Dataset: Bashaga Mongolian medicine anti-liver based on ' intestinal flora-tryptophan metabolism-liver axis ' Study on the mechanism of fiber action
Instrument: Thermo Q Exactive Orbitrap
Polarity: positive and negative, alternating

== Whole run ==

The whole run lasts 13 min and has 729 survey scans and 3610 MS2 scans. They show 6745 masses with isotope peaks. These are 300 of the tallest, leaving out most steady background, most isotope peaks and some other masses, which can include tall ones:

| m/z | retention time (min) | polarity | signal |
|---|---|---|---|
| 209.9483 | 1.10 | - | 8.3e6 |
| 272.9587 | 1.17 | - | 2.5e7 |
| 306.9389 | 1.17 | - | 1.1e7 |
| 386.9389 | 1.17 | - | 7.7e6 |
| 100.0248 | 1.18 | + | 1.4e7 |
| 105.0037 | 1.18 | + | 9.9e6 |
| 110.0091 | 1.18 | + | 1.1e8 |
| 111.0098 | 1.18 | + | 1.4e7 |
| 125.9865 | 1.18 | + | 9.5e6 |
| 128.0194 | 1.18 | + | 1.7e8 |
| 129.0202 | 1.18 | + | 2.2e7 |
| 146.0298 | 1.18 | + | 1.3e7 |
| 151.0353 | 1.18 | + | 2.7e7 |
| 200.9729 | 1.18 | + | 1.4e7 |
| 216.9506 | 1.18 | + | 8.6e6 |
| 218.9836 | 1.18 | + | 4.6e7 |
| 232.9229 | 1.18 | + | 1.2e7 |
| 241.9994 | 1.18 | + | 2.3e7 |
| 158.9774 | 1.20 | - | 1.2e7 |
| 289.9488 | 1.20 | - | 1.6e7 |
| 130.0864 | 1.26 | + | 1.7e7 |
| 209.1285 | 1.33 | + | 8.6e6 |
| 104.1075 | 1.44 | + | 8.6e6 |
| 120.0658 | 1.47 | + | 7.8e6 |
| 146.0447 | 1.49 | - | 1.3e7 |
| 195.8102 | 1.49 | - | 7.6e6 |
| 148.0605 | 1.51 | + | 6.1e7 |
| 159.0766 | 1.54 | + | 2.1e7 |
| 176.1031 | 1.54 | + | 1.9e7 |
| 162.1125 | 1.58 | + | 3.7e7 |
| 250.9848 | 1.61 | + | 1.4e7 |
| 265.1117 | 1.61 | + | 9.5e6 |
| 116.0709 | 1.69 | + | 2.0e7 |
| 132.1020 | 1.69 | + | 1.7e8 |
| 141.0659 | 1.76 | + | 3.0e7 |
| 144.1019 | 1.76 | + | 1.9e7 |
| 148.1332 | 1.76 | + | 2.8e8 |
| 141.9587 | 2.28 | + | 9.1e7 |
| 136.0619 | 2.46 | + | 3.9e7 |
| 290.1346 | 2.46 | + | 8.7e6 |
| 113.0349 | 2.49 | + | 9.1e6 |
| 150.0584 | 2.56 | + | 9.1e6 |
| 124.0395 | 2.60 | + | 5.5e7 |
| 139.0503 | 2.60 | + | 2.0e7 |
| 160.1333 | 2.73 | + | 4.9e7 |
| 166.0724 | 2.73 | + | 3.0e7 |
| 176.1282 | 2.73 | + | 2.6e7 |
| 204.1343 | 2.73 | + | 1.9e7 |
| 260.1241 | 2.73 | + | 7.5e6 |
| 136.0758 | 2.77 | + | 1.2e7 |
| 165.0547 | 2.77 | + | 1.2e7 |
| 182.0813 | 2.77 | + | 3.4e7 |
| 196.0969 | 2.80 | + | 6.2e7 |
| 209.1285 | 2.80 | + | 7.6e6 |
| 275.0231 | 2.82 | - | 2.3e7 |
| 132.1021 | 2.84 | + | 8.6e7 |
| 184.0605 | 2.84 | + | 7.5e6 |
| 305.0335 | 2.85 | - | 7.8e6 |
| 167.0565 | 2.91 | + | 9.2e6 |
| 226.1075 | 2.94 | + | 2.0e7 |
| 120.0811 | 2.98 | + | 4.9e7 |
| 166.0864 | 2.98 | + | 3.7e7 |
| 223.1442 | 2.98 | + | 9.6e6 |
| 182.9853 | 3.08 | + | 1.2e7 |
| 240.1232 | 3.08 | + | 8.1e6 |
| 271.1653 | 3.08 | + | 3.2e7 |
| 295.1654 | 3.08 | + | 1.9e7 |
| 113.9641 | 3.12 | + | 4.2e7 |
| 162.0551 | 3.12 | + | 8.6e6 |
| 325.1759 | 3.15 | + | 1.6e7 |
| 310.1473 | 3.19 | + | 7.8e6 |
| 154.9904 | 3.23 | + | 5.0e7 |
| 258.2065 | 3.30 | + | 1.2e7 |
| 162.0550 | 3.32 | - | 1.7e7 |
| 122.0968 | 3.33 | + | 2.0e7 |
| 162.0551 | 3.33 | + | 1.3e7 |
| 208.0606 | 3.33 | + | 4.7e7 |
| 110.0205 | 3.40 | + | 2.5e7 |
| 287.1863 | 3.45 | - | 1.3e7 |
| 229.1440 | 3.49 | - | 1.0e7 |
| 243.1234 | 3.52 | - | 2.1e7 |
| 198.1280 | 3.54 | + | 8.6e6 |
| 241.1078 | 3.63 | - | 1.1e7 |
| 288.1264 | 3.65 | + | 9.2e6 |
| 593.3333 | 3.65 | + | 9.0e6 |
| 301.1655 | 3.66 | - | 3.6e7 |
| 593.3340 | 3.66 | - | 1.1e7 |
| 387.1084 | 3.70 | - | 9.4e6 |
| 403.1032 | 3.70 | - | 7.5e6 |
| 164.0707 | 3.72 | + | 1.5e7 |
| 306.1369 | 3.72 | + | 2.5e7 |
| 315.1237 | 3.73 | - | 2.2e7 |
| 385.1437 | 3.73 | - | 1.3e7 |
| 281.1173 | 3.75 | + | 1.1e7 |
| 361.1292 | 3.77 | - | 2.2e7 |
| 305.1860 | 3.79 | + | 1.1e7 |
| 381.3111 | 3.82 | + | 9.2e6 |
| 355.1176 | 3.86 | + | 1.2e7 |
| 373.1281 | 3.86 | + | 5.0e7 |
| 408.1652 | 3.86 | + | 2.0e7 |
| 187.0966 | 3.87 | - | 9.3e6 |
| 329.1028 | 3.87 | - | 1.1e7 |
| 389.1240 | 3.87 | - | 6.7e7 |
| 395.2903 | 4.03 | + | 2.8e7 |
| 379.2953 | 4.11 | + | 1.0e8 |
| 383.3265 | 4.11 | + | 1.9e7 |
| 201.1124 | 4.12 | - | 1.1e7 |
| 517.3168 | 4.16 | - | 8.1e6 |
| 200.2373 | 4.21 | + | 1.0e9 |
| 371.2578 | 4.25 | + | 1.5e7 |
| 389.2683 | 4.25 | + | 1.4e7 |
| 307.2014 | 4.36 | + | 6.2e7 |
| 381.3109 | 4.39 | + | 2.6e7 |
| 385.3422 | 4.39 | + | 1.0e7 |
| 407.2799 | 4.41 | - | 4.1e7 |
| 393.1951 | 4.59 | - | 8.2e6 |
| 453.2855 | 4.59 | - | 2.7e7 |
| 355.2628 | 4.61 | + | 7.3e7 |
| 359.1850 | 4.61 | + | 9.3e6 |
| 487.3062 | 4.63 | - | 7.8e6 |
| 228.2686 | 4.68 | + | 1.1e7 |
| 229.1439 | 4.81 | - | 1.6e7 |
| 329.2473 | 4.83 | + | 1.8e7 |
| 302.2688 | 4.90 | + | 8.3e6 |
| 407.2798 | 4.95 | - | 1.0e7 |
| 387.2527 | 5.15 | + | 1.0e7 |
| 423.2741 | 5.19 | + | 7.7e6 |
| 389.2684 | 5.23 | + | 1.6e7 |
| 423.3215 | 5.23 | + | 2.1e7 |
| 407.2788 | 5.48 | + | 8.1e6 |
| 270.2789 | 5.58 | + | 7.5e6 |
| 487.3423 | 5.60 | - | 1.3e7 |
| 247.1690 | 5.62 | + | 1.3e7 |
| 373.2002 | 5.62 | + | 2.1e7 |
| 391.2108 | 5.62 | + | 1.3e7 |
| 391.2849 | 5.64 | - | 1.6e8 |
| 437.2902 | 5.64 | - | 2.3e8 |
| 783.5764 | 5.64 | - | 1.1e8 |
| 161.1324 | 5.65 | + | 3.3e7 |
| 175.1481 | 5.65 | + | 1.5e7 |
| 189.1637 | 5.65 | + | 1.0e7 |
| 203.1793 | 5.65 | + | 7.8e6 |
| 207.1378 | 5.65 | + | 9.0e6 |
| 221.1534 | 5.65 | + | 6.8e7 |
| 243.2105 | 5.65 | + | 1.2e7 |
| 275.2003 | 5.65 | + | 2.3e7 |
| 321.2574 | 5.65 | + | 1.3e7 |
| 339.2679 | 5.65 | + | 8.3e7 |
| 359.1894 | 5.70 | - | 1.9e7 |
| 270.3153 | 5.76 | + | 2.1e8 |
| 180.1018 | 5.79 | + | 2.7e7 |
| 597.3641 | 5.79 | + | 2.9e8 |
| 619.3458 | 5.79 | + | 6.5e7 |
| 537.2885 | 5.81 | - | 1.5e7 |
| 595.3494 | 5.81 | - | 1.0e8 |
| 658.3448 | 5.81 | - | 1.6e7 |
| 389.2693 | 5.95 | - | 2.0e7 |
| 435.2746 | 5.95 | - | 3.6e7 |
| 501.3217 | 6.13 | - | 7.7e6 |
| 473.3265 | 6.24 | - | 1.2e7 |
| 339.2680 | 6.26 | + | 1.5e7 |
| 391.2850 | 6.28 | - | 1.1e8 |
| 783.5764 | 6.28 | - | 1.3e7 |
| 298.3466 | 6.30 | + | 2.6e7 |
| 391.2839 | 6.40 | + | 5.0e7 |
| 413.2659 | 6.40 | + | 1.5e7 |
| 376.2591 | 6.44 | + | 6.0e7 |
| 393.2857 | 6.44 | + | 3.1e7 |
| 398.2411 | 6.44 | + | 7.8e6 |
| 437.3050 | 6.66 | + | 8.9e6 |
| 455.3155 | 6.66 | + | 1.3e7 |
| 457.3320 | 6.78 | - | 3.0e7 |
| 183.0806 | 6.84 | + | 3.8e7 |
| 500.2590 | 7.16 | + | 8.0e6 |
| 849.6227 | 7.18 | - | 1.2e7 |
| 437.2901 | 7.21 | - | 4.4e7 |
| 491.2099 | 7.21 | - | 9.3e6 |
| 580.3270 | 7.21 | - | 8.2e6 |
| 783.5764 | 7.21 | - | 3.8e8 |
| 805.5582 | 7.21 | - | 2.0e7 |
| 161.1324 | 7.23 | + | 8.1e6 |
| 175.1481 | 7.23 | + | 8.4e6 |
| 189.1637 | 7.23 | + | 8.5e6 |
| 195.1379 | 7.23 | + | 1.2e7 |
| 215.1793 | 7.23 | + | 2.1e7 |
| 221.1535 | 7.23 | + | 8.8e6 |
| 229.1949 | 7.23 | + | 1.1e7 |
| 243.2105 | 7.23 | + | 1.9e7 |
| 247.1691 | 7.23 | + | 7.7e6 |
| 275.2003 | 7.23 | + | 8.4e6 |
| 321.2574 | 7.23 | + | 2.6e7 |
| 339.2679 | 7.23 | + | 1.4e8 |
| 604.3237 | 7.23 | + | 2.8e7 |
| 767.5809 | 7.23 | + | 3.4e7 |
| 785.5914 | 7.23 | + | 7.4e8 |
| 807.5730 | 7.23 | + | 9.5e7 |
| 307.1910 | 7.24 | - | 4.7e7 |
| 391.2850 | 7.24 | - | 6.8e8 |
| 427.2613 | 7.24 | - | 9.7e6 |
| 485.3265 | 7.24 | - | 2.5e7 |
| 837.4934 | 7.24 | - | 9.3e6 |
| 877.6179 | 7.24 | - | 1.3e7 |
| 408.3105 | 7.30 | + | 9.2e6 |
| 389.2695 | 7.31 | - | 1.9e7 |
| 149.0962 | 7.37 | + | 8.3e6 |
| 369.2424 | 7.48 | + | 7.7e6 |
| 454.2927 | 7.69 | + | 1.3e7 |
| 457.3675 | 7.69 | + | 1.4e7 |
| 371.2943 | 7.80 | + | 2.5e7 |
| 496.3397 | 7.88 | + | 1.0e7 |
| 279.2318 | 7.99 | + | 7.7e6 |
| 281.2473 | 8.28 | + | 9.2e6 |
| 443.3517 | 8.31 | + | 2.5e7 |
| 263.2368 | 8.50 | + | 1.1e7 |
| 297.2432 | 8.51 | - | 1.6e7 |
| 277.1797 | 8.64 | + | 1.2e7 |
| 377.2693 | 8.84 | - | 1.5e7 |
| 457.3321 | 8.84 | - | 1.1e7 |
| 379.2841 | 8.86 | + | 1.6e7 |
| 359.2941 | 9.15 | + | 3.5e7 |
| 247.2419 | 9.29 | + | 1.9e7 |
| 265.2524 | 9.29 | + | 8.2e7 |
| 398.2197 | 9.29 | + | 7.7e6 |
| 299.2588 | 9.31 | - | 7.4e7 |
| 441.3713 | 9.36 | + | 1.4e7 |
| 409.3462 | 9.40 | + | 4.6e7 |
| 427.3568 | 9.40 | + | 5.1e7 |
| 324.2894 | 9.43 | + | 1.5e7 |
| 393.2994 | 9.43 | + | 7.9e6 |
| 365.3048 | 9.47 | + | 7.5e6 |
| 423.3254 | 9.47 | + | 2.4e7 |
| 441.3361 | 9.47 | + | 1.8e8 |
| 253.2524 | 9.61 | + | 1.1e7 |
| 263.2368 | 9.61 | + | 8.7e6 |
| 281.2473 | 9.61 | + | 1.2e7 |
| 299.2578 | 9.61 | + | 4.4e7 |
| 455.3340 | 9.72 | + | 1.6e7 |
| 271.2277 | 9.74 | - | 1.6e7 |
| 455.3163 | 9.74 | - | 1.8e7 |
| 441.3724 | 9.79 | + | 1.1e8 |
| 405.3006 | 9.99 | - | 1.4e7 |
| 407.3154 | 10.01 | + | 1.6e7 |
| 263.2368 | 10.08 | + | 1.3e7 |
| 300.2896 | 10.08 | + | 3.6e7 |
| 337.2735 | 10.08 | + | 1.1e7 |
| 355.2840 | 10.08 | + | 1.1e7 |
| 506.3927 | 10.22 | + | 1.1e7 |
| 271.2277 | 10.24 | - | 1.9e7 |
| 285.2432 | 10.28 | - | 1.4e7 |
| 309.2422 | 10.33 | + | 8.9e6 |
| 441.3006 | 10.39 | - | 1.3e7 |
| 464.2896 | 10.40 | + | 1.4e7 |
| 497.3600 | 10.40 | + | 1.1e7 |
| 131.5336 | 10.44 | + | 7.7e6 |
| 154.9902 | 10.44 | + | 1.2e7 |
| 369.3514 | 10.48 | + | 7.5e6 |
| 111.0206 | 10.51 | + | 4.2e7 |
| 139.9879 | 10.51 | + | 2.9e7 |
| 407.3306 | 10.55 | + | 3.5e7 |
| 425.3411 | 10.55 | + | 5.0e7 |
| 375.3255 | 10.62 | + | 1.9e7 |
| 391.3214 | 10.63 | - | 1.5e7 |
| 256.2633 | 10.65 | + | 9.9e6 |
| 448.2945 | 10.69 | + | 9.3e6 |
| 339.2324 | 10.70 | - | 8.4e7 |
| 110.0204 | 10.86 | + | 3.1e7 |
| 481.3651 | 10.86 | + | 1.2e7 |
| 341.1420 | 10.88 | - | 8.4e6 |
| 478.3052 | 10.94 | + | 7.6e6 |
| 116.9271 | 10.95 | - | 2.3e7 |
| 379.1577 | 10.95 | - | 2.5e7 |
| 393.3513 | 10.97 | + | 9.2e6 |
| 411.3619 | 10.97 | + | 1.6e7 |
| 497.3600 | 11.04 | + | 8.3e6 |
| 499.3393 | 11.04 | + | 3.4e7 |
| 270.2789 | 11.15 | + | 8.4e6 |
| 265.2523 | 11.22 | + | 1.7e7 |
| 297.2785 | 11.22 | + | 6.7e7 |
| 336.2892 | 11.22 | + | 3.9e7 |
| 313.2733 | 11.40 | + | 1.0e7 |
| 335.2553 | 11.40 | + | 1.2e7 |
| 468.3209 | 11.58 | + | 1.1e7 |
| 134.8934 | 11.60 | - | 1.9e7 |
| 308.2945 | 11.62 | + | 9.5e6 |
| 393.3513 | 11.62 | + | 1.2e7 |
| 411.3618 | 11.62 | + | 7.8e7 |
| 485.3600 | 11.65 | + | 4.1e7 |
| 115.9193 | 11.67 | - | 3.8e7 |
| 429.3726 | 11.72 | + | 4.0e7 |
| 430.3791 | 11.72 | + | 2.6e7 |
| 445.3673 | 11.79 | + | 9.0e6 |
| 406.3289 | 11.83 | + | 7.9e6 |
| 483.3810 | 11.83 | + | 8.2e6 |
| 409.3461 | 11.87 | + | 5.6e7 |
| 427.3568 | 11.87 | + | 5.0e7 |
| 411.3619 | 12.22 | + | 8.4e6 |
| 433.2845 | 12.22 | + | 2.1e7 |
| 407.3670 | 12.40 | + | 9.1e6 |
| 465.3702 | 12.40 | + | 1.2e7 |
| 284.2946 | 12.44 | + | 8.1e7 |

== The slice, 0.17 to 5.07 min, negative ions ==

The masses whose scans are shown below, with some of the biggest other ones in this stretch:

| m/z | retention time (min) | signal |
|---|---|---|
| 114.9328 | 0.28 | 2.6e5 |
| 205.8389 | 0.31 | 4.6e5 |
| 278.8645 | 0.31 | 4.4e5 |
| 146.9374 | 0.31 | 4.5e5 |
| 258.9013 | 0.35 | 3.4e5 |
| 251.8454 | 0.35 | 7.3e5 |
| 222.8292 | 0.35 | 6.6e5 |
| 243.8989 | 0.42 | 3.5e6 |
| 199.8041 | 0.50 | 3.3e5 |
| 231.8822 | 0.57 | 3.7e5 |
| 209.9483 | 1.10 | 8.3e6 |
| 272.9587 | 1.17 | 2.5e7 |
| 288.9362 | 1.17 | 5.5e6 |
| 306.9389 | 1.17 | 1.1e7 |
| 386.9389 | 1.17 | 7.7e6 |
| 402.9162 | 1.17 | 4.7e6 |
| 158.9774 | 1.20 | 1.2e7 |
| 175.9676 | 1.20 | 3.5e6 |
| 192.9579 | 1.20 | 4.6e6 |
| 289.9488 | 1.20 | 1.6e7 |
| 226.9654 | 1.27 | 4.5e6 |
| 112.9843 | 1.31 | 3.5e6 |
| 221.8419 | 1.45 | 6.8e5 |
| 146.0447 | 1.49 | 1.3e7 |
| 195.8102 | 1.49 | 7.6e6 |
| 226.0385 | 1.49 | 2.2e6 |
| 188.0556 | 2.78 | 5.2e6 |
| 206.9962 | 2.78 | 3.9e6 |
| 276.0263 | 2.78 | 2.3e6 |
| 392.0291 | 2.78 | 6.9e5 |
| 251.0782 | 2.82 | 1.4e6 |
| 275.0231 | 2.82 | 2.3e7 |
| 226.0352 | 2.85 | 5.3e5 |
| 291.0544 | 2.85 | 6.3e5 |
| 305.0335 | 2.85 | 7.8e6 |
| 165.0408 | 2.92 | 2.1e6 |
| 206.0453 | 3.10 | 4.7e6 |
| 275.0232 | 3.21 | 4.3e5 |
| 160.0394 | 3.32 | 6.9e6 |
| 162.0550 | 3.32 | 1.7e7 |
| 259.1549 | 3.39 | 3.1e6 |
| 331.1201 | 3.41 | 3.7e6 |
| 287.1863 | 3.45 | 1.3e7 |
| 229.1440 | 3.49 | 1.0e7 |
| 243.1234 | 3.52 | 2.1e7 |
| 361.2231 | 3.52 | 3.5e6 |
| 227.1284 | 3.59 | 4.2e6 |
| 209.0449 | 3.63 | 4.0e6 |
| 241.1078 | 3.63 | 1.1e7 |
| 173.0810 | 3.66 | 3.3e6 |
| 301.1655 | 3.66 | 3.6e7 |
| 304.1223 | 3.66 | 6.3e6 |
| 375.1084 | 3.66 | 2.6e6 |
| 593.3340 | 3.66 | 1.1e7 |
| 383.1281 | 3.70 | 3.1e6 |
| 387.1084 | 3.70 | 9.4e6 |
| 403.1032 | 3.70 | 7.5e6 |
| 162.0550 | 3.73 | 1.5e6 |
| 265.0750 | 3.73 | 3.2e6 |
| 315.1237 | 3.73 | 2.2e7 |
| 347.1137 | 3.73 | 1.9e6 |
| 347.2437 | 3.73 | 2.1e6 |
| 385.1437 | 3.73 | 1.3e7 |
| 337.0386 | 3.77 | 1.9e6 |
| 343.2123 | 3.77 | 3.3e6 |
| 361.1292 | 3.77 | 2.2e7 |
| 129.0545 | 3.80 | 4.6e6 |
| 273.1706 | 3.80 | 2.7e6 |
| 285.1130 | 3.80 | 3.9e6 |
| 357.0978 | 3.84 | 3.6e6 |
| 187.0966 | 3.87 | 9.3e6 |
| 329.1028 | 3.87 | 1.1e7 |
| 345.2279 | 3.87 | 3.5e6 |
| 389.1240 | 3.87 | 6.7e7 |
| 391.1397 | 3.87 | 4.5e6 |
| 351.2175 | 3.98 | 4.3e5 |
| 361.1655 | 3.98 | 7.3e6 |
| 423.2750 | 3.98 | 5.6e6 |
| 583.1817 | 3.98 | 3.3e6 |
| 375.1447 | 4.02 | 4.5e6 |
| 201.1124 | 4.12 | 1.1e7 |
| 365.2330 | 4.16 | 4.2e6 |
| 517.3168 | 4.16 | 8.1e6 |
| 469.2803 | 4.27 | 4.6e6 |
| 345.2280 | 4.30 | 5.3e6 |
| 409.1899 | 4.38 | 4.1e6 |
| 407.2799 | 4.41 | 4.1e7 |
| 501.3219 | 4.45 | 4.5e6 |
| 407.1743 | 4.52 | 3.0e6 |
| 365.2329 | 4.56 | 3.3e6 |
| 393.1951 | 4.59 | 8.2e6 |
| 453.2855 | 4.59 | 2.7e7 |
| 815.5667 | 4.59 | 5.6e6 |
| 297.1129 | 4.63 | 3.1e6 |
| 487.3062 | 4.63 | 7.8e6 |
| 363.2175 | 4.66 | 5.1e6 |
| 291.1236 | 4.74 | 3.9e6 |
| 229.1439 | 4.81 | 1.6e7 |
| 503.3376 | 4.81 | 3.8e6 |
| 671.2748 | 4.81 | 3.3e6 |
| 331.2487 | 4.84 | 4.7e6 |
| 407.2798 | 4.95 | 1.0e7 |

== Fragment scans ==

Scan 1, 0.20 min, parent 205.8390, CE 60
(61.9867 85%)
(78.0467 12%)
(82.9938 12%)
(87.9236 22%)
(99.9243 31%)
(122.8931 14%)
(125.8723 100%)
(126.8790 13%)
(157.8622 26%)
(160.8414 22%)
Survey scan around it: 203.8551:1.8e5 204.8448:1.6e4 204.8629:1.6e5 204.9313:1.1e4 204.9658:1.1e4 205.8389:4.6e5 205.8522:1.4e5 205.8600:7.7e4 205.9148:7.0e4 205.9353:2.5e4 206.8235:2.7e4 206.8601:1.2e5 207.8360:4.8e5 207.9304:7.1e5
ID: Likely inorganic or metal-containing ion. Estimated probability 0.80.

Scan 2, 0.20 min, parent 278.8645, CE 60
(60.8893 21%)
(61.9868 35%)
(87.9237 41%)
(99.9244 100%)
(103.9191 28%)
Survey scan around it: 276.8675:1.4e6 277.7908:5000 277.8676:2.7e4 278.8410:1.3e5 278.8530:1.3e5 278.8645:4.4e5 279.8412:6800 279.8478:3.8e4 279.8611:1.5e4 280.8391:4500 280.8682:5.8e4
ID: Likely inorganic or metal-containing ion. A better scan would help confirm this. Estimated probability 0.78.

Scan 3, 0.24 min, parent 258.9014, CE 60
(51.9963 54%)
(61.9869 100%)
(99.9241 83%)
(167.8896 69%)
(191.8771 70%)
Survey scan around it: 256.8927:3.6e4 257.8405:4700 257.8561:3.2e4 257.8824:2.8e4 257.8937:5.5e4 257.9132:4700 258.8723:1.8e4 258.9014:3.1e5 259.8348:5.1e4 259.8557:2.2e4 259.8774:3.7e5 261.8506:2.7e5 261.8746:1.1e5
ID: Likely inorganic or metal-containing ion. Estimated probability 0.65.

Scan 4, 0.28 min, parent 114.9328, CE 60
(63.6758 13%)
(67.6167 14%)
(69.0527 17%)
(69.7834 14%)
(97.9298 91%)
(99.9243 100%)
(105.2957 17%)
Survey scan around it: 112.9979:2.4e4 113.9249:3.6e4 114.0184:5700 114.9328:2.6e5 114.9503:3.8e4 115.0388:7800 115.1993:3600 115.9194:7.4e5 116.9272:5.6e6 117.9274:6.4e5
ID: Likely inorganic or metal-containing ion. A better scan would help confirm this. Estimated probability 0.78.

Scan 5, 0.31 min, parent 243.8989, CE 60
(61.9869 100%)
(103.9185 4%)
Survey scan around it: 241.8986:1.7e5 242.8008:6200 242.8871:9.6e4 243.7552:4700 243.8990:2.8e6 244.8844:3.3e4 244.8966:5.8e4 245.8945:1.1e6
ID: Likely inorganic or metal-containing ion. A better scan would help confirm this. Estimated probability 0.78.

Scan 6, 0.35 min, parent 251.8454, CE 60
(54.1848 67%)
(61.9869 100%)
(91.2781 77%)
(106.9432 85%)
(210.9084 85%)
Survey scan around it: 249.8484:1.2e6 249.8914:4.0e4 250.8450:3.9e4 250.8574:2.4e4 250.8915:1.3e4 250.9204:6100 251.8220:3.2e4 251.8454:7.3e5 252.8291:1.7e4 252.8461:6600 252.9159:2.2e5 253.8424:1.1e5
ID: Likely inorganic or metal-containing ion. A better scan would help confirm this. Estimated probability 0.78.

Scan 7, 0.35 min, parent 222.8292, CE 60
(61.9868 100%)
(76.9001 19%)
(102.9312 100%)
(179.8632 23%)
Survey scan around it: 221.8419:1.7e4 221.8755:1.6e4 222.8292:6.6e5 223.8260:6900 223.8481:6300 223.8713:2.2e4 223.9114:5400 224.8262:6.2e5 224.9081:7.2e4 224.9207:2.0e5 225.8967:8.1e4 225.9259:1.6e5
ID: Likely inorganic or metal-containing ion. Estimated probability 0.80.

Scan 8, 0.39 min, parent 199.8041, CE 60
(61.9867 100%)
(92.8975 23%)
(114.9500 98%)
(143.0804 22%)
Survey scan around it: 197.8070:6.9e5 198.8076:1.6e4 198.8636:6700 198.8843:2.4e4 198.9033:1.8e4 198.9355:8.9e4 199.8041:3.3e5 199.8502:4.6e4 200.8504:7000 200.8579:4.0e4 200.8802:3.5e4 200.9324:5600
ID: Likely inorganic or metal-containing ion. Estimated probability 0.65.

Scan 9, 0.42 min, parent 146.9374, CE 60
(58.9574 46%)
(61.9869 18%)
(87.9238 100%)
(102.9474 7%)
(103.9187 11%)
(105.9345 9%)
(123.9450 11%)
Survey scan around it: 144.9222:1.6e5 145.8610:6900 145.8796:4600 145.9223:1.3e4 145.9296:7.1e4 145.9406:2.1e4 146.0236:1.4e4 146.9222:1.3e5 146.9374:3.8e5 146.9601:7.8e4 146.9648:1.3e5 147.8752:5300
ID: Likely inorganic or metal-containing ion. Estimated probability 0.80.

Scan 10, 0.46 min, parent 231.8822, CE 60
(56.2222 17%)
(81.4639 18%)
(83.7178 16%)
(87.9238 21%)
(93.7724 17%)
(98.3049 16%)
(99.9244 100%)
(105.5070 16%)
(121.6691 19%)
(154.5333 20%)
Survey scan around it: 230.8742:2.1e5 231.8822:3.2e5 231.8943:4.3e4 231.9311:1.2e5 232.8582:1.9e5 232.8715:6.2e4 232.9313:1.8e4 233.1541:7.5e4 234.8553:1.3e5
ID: Likely inorganic or metal-containing ion. A better scan would help confirm this. Estimated probability 0.78.

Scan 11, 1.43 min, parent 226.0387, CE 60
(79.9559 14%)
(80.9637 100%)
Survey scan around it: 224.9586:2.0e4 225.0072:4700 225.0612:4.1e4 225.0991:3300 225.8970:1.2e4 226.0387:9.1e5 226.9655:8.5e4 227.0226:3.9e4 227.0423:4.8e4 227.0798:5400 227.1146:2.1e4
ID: Likely inorganic or metal-containing ion. Estimated probability 0.65.

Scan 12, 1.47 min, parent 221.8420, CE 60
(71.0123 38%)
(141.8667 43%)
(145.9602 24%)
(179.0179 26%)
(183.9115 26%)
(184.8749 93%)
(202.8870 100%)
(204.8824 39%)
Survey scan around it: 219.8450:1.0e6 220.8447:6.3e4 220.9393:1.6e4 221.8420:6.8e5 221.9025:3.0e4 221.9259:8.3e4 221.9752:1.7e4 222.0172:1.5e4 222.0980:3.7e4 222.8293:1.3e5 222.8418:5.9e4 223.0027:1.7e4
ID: Likely inorganic or metal-containing ion. Estimated probability 0.65.

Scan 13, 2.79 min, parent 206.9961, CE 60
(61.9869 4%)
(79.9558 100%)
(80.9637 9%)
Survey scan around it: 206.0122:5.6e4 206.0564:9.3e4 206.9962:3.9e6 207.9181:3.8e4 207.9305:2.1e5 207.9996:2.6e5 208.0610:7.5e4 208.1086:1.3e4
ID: Ion formula probably C6H7O6S-. Much of the strong signal is not assigned to this ion.

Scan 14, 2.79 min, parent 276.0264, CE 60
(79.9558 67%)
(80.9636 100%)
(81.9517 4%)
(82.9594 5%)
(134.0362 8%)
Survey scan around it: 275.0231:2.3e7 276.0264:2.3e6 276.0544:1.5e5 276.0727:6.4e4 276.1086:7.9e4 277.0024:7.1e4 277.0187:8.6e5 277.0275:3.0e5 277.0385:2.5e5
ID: Likely inorganic or metal-containing ion. Estimated probability 0.80.

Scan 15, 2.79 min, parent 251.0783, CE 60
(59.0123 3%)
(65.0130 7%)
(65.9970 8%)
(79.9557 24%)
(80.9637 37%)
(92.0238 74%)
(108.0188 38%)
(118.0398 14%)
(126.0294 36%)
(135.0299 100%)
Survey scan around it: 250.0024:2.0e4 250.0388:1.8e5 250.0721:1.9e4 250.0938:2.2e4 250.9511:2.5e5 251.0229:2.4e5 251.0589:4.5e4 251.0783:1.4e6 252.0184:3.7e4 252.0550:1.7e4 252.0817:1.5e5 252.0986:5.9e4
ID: Ion formula probably C10H11N4O4-. This spectrum alone may not be enough to confirm it. Estimated probability 0.83.
Ranked candidates for C10H12N4O4 [M-H]-:
  Deoxyinosine, O=c1[nH]cnc2c1ncn2C1CC(O)C(CO)O1, p=0.47
  none of these, p=0.53

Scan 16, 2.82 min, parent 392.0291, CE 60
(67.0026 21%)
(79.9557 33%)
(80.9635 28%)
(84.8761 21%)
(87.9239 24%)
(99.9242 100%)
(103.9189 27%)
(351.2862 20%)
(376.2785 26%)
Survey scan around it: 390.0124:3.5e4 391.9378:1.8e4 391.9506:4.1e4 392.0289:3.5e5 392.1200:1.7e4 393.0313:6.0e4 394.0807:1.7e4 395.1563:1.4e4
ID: Likely inorganic or metal-containing ion. Estimated probability 0.80.

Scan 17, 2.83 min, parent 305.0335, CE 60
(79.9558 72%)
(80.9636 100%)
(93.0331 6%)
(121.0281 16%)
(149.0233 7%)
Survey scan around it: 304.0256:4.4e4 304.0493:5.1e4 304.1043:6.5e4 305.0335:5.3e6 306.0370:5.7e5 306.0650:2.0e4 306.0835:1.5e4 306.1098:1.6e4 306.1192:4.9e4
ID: Ion formula probably C11H13O8S-. Much of the strong signal is not assigned to this ion.

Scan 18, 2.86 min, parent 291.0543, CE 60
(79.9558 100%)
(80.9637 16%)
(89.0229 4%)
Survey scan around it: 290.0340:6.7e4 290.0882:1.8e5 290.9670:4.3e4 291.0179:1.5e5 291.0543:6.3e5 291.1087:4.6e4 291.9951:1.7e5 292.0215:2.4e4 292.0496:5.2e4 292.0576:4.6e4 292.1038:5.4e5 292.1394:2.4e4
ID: Likely inorganic or metal-containing ion. Estimated probability 0.80.

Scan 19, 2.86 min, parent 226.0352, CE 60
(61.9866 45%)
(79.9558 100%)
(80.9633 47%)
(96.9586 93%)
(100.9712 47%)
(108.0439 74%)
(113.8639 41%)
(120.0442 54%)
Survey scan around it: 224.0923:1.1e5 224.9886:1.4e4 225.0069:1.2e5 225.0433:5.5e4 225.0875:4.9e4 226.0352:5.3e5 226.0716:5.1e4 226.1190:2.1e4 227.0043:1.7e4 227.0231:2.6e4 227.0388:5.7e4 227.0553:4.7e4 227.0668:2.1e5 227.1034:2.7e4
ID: Likely inorganic or metal-containing ion. Estimated probability 0.80.

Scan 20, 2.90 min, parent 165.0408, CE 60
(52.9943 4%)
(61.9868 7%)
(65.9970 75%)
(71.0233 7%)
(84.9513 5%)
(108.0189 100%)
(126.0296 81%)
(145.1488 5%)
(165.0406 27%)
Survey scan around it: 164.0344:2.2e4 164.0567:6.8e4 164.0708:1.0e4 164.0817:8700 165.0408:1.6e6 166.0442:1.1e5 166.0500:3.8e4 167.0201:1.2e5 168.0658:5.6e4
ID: The ion is C6H5N4O2-.

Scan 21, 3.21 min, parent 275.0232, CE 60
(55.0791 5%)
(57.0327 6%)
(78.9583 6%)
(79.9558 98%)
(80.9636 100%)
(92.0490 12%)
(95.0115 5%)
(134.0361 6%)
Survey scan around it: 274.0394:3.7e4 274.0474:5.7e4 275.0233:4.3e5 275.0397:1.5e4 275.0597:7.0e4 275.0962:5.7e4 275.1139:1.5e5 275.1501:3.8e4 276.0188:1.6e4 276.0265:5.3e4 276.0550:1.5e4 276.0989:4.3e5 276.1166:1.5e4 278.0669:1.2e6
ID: Ion formula probably C10H11O7S-. Much of the strong signal is not assigned to this ion.

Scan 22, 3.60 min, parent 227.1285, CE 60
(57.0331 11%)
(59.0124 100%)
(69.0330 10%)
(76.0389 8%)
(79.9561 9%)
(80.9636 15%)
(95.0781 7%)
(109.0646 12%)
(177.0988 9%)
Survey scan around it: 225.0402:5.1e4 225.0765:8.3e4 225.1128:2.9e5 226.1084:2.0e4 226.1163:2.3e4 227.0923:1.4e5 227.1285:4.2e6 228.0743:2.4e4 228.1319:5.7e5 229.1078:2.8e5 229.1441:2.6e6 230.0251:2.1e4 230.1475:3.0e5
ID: Ion formula probably C12H19O4-.

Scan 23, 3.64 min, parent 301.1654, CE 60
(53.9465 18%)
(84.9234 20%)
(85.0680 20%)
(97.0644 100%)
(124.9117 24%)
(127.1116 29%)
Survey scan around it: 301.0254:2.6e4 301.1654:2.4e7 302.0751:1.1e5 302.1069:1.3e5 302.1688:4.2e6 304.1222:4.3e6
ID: Ion formula probably C15H25O6-.

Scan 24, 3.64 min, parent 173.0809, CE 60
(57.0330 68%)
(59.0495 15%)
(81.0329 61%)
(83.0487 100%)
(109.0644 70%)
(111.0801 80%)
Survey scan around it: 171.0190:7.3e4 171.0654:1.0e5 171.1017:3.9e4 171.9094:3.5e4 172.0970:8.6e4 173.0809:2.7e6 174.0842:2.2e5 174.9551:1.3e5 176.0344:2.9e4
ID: Ion C8H13O4-, likely [M-H]- of C8H14O4; structure open. Much of the strong signal is not assigned to this ion.

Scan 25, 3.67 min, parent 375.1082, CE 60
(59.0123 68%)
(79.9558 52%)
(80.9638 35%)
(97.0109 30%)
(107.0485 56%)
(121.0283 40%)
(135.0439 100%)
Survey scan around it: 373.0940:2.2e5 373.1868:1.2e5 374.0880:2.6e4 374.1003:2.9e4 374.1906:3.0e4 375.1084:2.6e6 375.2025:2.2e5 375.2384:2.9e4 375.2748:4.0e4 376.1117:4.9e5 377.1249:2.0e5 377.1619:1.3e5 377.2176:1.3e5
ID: Ion formula probably C19H19O8-. This ion alone may not settle the call. Much of the strong signal is not assigned to this ion.

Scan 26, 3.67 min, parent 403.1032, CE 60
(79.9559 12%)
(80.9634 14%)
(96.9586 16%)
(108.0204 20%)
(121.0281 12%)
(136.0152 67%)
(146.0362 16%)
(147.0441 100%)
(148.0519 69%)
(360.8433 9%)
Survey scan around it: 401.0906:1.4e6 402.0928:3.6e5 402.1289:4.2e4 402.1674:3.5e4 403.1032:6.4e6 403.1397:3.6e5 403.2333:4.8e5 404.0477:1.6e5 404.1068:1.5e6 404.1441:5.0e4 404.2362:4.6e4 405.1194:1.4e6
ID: Ion formula probably C20H19O9-. This ion alone may not settle the call.

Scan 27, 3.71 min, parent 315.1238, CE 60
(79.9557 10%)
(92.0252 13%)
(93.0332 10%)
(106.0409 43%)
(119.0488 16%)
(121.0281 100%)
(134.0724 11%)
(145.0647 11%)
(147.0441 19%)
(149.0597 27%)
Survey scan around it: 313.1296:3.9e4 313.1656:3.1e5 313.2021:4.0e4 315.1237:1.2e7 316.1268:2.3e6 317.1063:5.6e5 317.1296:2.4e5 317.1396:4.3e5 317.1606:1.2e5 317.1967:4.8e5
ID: Ion formula probably C18H19O5-.

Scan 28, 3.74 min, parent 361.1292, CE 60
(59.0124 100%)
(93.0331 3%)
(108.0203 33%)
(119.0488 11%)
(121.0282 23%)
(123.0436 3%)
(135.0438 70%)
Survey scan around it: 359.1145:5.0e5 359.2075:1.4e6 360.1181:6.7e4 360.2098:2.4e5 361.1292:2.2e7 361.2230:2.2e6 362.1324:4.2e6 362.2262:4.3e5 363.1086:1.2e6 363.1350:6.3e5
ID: Ion formula probably C19H21O7-. This ion alone may not settle the call.

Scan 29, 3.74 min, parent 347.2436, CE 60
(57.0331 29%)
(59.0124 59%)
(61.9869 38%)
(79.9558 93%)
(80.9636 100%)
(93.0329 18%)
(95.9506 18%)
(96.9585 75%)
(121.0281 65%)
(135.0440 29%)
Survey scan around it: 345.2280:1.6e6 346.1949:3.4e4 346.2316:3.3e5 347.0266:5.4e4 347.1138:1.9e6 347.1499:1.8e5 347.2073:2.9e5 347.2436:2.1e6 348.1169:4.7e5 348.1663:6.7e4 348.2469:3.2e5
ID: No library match. No confident formula. The spectrum may be mixed.

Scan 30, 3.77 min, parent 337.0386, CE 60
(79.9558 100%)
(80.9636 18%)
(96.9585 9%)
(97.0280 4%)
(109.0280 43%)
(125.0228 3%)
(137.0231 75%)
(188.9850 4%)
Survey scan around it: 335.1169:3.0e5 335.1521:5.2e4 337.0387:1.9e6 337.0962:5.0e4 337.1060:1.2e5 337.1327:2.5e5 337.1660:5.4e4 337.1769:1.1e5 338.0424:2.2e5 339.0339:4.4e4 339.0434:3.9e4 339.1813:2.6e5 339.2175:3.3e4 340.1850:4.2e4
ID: Ion C15H13O7S-, likely [M-H]- of C15H14O7S; structure open.

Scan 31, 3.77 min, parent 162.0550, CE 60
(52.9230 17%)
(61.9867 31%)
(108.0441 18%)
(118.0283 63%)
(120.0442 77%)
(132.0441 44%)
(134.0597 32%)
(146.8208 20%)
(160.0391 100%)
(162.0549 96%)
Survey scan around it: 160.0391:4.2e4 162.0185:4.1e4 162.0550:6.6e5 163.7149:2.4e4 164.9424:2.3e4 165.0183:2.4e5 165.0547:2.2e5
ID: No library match. No confident formula. Neutral losses: CO to 134.0597, CH2O to 132.0441, C2H2O to 120.0442.

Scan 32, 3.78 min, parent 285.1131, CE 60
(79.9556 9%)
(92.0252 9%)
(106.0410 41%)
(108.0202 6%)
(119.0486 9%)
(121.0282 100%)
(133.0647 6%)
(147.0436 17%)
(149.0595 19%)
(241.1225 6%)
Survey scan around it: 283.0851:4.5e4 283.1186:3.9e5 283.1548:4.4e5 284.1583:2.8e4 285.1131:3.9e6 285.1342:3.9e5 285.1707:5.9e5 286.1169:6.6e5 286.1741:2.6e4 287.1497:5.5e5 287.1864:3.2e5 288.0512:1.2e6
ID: Ion formula probably C17H17O4-.

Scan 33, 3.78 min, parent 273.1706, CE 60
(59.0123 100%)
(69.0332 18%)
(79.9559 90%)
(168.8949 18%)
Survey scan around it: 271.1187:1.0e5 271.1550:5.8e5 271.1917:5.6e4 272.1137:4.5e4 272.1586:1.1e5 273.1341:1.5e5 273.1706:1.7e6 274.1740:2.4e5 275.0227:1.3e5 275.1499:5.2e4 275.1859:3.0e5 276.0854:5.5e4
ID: Ion C14H25O5-, likely [M-H]- of C14H26O5; structure open. Much of the strong signal is not assigned to this ion.

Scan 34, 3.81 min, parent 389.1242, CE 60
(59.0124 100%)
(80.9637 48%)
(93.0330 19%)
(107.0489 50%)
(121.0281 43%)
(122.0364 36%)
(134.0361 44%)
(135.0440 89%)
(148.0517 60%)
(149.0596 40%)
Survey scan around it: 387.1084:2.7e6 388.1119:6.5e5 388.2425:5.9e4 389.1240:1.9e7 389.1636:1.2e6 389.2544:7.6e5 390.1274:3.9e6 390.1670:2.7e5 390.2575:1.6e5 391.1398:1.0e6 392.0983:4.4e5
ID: Ion formula probably C20H21O8-. This ion alone may not settle the call.

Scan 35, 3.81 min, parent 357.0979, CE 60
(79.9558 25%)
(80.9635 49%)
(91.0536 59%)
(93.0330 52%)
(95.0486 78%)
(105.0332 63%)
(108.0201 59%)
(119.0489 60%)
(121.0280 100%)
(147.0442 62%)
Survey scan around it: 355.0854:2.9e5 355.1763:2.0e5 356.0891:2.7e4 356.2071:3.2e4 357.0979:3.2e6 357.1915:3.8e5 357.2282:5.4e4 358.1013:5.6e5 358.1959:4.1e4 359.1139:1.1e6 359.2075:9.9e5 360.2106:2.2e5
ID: Ion formula probably C19H17O7-. Much of the strong signal is not assigned to this ion.

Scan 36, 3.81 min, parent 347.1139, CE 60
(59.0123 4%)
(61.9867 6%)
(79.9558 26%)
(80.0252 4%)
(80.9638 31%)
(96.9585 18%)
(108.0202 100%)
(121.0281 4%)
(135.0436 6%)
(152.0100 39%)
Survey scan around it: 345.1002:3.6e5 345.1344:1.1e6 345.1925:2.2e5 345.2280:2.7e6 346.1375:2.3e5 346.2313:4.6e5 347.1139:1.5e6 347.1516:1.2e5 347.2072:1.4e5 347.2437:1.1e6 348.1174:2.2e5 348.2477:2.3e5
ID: Ion formula probably C18H19O7-. The spectrum may be mixed.

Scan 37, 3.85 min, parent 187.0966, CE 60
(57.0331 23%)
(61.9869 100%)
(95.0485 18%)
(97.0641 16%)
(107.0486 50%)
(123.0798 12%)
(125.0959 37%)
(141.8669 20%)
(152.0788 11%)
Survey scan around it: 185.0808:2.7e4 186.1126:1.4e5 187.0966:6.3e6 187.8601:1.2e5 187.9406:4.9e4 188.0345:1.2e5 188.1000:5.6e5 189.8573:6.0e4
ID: Ion formula probably C9H15O4-. Much of the strong signal is not assigned to this ion.

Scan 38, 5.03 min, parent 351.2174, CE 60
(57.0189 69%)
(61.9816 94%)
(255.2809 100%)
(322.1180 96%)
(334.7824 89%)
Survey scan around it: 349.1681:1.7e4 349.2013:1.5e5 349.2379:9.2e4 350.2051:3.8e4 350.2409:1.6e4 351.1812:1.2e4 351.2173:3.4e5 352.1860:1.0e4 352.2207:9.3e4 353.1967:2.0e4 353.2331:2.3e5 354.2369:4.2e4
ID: Ion formula probably C20H31O5-. Much of the strong signal is not assigned to this ion.

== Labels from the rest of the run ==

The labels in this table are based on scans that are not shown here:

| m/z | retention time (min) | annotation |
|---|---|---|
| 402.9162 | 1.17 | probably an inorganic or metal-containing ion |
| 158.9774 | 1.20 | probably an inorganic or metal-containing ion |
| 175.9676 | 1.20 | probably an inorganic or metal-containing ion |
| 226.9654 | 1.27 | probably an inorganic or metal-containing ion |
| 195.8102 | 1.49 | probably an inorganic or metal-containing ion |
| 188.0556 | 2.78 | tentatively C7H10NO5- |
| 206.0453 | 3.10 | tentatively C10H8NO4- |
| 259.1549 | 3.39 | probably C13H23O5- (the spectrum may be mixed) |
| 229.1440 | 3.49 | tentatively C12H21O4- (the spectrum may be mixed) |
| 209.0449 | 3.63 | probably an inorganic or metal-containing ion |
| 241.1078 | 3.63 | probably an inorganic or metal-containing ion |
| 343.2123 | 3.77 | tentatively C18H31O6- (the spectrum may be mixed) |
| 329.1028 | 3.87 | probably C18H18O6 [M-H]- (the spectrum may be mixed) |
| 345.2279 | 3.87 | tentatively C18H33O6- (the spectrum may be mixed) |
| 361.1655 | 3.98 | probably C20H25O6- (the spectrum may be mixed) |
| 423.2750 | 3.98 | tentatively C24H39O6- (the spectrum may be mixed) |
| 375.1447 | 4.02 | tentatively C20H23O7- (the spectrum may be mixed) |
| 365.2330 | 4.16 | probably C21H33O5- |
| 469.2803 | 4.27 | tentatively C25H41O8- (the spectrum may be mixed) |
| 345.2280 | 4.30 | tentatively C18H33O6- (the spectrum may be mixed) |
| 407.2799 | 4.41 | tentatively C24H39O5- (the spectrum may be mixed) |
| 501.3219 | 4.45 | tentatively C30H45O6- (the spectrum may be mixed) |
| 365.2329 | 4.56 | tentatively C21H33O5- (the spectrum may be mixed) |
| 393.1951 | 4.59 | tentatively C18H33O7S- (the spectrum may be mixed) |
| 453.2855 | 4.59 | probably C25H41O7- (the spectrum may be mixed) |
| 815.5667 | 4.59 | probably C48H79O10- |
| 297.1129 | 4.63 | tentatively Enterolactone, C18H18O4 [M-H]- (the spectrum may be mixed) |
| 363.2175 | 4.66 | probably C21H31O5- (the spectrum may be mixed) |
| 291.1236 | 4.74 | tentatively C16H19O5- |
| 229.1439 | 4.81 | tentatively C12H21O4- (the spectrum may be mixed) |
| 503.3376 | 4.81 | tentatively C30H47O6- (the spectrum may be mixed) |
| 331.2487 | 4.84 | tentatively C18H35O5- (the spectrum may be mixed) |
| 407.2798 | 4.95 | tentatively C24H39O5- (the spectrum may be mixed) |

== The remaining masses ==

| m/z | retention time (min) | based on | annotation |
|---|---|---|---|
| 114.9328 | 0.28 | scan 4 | probably an inorganic or metal-containing ion |
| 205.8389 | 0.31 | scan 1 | probably an inorganic or metal-containing ion |
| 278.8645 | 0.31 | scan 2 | probably an inorganic or metal-containing ion |
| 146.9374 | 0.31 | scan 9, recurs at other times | probably an inorganic or metal-containing ion (perhaps background, or a peak's tail) |
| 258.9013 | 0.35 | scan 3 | probably an inorganic or metal-containing ion |
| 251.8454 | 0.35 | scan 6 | probably an inorganic or metal-containing ion |
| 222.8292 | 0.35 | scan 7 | probably an inorganic or metal-containing ion |
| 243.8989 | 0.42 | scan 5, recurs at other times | probably an inorganic or metal-containing ion (perhaps background, or a peak's tail) |
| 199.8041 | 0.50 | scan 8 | probably an inorganic or metal-containing ion |
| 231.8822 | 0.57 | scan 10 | probably an inorganic or metal-containing ion |
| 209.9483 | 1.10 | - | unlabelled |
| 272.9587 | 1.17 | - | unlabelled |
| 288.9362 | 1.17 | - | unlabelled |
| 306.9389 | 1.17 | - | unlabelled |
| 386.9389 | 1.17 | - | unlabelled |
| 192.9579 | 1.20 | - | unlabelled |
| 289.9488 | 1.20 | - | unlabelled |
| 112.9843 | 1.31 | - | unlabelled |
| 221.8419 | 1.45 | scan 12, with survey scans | probably an isotope peak of 219.8449 |
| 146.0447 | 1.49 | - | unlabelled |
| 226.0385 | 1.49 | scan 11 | probably an inorganic or metal-containing ion |
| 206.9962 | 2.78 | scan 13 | tentatively C6H7O6S- (the spectrum may be mixed) |
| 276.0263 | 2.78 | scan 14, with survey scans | probably an isotope peak of 275.0231 |
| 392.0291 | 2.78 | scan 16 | probably an inorganic or metal-containing ion |
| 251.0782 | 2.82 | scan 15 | tentatively C10H11N4O4- |
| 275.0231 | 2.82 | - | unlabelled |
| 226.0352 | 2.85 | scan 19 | probably an inorganic or metal-containing ion |
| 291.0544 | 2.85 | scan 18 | probably an inorganic or metal-containing ion |
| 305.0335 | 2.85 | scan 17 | tentatively C11H13O8S- (the spectrum may be mixed) |
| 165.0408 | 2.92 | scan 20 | probably C6H5N4O2- |
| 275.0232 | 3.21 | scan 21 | tentatively C10H11O7S- (the spectrum may be mixed) |
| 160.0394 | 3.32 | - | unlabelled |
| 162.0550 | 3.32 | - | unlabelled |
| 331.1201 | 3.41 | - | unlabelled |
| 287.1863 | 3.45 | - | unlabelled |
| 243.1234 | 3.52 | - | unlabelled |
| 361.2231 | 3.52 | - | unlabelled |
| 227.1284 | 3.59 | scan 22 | tentatively C12H19O4- |
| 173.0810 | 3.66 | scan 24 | probably C8H14O4 [M-H]- (the spectrum may be mixed) |
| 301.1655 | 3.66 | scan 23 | tentatively C15H25O6- |
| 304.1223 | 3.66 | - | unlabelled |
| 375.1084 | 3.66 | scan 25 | tentatively C19H19O8- (the spectrum may be mixed) |
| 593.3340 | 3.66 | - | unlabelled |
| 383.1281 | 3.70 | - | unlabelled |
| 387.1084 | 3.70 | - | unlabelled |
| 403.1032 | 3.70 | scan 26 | tentatively C20H19O9- |
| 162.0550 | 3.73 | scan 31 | unlabelled |
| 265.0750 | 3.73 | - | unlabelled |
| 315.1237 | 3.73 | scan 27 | tentatively C18H19O5- |
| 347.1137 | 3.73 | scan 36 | tentatively C18H19O7- (the spectrum may be mixed) |
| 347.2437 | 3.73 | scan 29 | unlabelled |
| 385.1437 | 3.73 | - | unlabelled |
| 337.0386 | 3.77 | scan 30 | probably C15H14O7S [M-H]- |
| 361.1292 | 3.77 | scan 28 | tentatively C19H21O7- |
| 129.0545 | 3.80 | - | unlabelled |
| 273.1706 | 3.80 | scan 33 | probably C14H26O5 [M-H]- (the spectrum may be mixed) |
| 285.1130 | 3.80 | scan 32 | tentatively C17H17O4- |
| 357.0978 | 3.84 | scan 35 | tentatively C19H17O7- (the spectrum may be mixed) |
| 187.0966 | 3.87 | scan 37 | tentatively C9H15O4- (the spectrum may be mixed) |
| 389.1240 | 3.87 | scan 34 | tentatively C20H21O8- |
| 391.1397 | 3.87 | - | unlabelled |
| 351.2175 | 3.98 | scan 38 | tentatively C20H31O5- (the spectrum may be mixed) |
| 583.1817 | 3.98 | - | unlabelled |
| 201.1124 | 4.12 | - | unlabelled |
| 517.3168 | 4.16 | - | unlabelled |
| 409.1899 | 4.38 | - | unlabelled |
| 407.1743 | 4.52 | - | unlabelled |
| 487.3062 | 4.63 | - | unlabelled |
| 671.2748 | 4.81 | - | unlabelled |